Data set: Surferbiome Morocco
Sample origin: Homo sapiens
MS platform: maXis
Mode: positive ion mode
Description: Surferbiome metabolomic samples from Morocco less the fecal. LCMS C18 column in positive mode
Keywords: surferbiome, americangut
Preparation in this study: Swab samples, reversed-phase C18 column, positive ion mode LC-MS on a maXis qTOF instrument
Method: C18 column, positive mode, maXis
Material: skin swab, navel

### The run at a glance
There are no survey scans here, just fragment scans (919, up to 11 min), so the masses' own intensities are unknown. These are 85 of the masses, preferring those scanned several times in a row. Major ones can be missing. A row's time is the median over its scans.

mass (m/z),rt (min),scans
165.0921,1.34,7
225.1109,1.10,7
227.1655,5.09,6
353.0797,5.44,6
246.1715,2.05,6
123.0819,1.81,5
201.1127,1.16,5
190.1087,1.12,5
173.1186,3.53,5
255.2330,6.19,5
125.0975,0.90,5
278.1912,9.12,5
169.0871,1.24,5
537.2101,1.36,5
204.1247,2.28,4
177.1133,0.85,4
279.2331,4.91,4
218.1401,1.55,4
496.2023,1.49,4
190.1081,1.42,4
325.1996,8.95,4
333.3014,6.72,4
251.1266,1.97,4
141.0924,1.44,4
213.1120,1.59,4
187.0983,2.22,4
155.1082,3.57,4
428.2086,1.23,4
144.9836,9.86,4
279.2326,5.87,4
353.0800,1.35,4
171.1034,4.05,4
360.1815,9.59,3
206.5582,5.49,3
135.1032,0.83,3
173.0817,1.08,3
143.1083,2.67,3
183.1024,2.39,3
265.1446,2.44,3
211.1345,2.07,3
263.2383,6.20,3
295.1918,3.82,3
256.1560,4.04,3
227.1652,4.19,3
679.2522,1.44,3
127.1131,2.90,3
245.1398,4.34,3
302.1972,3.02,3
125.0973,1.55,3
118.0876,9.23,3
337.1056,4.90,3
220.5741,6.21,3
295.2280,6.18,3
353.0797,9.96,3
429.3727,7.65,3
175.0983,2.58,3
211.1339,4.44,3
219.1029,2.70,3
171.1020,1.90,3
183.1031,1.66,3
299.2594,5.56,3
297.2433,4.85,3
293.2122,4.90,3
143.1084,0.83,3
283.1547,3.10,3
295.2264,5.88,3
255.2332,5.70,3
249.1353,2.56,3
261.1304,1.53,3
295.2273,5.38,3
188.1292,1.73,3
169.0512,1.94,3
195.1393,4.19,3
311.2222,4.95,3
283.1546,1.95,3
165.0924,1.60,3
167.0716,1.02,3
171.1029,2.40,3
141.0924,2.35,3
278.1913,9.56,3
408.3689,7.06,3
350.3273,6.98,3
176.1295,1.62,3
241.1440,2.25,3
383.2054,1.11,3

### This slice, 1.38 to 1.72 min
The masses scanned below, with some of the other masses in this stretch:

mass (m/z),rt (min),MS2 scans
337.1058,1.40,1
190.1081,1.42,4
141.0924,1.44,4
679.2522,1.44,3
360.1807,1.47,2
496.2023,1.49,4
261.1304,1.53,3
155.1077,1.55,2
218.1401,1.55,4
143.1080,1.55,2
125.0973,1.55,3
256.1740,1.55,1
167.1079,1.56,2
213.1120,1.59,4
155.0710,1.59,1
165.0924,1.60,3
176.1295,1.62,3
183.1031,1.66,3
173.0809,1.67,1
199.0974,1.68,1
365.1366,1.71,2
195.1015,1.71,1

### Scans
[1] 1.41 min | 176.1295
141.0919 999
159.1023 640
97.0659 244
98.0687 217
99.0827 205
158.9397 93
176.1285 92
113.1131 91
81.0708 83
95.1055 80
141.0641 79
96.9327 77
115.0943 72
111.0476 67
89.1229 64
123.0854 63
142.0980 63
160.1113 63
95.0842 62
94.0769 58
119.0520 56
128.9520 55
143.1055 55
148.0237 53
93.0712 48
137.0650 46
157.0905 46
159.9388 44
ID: Mass differences fit NH3 to 159.1023, H2O + NH3 to 141.0919. Ion formula C8H18NO3+; adduct and structure open. A better scan would help confirm this. Estimated probability 0.97.

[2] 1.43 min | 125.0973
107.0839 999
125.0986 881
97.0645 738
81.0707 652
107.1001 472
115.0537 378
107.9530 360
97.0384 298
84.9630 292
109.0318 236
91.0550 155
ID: Ion formula probably C8H13O+.

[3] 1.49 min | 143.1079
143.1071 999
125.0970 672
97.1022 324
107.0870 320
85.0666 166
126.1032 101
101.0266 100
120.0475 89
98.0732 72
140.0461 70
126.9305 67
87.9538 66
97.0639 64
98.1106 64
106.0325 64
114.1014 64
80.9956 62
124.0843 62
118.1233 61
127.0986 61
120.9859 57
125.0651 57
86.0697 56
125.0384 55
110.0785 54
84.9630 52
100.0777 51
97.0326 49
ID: Mass differences fit H2O to 125.0970, 2 H2O to 107.0870, CH2O2 to 97.1022. C8H15O2+; most likely C8H14O2 as [M+H]+. No structure assigned. A better scan would help confirm this. Estimated probability 0.93.
Ranked candidates for C8H14O2 [M+H]+: gamma-Octanolactone, CCCCC1CCC(=O)O1 0.23 | 2,2,5,5-tetramethyloxolan-3-one, CC1(C)CC(=O)C(C)(C)O1 0.03 | not listed 0.74

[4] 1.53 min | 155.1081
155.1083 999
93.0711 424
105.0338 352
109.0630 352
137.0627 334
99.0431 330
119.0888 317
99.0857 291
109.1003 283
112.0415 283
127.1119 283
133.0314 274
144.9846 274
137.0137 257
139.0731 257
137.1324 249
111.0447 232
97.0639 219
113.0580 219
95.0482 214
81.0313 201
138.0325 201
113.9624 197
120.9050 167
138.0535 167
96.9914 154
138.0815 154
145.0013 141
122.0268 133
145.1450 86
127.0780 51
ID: Mass differences fit C2H4 to 127.0780. Assigned ions: 127.1119 C8H15O+, 111.0447 C6H7O2+, 93.0711 C7H9+. Ion formula C9H15O2+; adduct and structure open.

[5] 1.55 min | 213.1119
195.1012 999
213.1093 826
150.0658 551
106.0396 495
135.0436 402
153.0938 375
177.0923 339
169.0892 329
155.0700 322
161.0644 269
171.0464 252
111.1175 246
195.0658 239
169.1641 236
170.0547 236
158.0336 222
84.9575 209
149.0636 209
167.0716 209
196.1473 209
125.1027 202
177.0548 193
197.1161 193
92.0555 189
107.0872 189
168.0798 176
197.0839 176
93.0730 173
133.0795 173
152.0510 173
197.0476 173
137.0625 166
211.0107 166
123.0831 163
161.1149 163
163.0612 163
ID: Mass differences fit H2O to 195.1012, 2 H2O to 177.0923, C2H6O to 167.0716. By mass alone: 111.1175 C8H15+, 107.0872 C8H11+. No formula scored well. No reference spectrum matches.

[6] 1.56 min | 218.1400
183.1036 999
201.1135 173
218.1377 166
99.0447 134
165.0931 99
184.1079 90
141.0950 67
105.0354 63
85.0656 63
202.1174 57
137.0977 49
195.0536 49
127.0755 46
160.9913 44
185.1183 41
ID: C10H20NO4+; most likely C10H16O4 as [M+NH4]+. No structure assigned. Estimated probability 0.94.
Ranked candidates for C10H16O4 [M+NH4]+: 6,9-dioxo-decanoic acid, CC(=O)CCC(=O)CCCCC(=O)O 0.27 | 2-[1-(carboxymethyl)cyclohexyl]acetic acid, O=C(O)CC1(CC(=O)O)CCCCC1 0.05 | not listed 0.68

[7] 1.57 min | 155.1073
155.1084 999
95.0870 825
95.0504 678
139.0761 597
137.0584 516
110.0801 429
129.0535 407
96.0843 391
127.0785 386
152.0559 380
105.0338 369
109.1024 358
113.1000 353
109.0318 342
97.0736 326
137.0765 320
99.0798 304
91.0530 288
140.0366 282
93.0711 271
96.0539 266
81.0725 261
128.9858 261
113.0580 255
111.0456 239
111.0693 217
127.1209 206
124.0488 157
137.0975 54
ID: Mass differences fit CH2O2 to 109.1024, C2H4O2 to 95.0870. Peaks explained: 139.0761 C8H11O2+, 109.1024 C8H13+, 99.0798 C6H11O+, 95.0870 C7H11+, 95.0504 C6H7O+, 93.0711 C7H9+. Ion formula C9H15O2+; adduct and structure open.

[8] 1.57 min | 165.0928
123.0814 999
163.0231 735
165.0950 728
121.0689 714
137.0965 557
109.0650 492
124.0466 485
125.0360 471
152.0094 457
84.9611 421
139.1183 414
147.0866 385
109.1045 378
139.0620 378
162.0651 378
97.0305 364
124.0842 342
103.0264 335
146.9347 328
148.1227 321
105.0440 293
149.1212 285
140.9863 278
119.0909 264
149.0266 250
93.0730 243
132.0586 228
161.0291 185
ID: Mass differences fit C2H2O to 123.0814, C5H8 to 97.0305. By mass alone: 97.0305 C5H5O2+. No formula scored well. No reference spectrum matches.

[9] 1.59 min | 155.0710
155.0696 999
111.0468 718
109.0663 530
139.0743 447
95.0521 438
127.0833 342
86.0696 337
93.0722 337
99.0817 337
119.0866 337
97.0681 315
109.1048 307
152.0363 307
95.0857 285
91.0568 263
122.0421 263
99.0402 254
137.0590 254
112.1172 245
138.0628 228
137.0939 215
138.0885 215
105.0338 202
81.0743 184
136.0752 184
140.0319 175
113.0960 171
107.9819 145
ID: Mass differences fit CH2O2 to 109.0663. By mass alone: 93.0722 C7H9+. No formula scored well. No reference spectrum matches.

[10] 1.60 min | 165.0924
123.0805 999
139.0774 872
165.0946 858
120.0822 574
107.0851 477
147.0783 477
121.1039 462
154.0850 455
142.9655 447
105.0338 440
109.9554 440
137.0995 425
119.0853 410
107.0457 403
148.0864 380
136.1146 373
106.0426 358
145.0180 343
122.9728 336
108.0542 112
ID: By mass alone: 121.1039 C9H13+, 120.0822 C8H10N+. Commonly read as 120.0822 (phenylalanine immonium), though other structures fit. No formula scored well. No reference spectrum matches.

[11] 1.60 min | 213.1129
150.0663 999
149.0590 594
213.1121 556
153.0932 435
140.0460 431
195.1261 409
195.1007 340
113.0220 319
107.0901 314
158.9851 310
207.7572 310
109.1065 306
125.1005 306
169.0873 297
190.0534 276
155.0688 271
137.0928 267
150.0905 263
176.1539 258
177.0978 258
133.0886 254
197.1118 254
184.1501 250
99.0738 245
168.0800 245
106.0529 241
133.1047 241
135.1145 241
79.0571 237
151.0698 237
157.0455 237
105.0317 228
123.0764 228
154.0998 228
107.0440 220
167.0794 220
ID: Mass differences fit C2H4O2 to 153.0932. Ion formula C11H17O4+; adduct and structure open. A better scan would help confirm this. Much of the strong signal is not assigned to this ion.

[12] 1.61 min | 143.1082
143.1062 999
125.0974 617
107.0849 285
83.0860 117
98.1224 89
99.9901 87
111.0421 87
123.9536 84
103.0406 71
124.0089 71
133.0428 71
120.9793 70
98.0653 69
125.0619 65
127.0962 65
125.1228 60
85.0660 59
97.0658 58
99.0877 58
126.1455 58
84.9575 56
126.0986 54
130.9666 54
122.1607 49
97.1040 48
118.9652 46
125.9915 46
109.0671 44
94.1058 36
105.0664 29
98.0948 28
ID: Mass differences fit H2O to 125.0974, C2H4O2 to 83.0860. Fragment formulas: 125.0974 C8H13O+, 107.0849 C8H11+, 83.0860 C6H11+. C8H15O2+; most likely C8H14O2 as [M+H]+. No structure assigned. Estimated probability 0.83.
Ranked candidates for C8H14O2 [M+H]+: CCCC1CCCC(=O)O1 0.18 | gamma-Octanolactone, CCCCC1CCC(=O)O1 0.06 | not listed 0.76

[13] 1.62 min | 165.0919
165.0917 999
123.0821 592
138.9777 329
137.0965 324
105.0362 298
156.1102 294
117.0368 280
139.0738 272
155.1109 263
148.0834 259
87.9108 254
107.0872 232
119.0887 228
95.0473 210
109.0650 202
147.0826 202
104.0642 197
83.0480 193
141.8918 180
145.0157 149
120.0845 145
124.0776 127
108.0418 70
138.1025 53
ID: Mass differences fit H2O to 147.0826, CO to 137.0965, C2H2O to 123.0821. Ion formula C10H13O2+; adduct and structure open.

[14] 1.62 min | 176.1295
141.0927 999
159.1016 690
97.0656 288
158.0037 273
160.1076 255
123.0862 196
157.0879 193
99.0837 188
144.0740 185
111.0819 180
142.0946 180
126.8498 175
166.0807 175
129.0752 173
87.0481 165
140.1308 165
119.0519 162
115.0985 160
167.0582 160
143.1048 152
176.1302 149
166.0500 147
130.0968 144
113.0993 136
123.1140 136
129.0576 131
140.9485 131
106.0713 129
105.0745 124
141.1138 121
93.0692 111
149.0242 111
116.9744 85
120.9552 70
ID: Mass differences fit H2O + NH3 to 141.0927. Assigned ions: 159.1016 C8H15O3+, 141.0927 C8H13O2+, 111.0819 C7H11O+, 97.0656 C6H9O+. Ion formula C8H18NO3+; adduct and structure open. Much of the strong signal is not assigned to this ion.

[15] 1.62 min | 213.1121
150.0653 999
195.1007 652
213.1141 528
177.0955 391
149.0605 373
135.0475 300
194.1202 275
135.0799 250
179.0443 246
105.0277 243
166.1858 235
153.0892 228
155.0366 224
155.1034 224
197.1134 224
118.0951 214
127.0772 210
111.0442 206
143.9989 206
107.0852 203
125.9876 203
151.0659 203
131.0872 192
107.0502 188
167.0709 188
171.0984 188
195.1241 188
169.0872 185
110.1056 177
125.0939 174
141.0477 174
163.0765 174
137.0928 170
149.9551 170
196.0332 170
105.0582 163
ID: Mass differences fit H2O to 195.1007, C2H6O to 167.0709. Ion formula C11H17O4+; adduct and structure open. A better scan would help confirm this. Much of the strong signal is not assigned to this ion.

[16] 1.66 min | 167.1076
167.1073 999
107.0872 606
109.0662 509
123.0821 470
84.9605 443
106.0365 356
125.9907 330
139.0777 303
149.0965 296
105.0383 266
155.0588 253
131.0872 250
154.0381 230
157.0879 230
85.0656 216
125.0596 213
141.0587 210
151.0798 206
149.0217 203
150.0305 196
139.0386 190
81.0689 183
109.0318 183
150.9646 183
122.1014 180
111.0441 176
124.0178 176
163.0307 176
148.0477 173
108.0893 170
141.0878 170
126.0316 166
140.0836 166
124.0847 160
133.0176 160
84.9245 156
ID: Mass differences fit H2O to 149.0965, 2 H2O to 131.0872, C3H6 to 125.0596, C2H4O2 to 107.0872. Fragment formulas: 149.0965 C10H13O+, 139.0777 C8H11O2+, 131.0872 C10H11+, 123.0821 C8H11O+, 109.0662 C7H9O+, 107.0872 C8H11+. Ion formula C10H15O2+; adduct and structure open.

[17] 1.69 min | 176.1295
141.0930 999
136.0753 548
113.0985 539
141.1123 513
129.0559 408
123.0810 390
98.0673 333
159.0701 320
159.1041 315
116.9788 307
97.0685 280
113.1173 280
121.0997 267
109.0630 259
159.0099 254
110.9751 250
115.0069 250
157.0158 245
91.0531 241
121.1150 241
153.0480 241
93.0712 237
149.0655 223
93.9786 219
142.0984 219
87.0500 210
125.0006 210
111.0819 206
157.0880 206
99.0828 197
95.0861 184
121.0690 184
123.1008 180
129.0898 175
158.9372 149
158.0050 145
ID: Mass differences fit NH3 to 159.1041, H2O + NH3 to 141.0930. Ion formula C8H18NO3+; adduct and structure open. Much of the strong signal is not assigned to this ion.

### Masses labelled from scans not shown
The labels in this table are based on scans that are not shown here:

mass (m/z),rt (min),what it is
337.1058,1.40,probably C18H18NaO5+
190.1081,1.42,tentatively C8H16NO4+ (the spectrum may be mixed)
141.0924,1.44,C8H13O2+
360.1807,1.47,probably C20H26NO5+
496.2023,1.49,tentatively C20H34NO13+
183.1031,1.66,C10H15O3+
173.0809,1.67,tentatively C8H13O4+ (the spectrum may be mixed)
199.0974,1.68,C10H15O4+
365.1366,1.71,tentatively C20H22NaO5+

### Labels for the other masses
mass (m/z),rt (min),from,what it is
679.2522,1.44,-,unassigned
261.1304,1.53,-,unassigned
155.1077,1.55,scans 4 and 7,probably C9H15O2+
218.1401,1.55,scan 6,probably C10H16O4 [M+NH4]+
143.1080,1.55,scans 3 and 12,probably C8H14O2 [M+H]+
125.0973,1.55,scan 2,tentatively C8H13O+
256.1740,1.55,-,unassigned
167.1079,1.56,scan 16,probably C10H15O2+
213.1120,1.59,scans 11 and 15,probably C11H17O4+ (the spectrum may be mixed)
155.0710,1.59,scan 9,unassigned
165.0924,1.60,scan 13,probably C10H13O2+
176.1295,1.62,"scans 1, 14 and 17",probably C8H18NO3+
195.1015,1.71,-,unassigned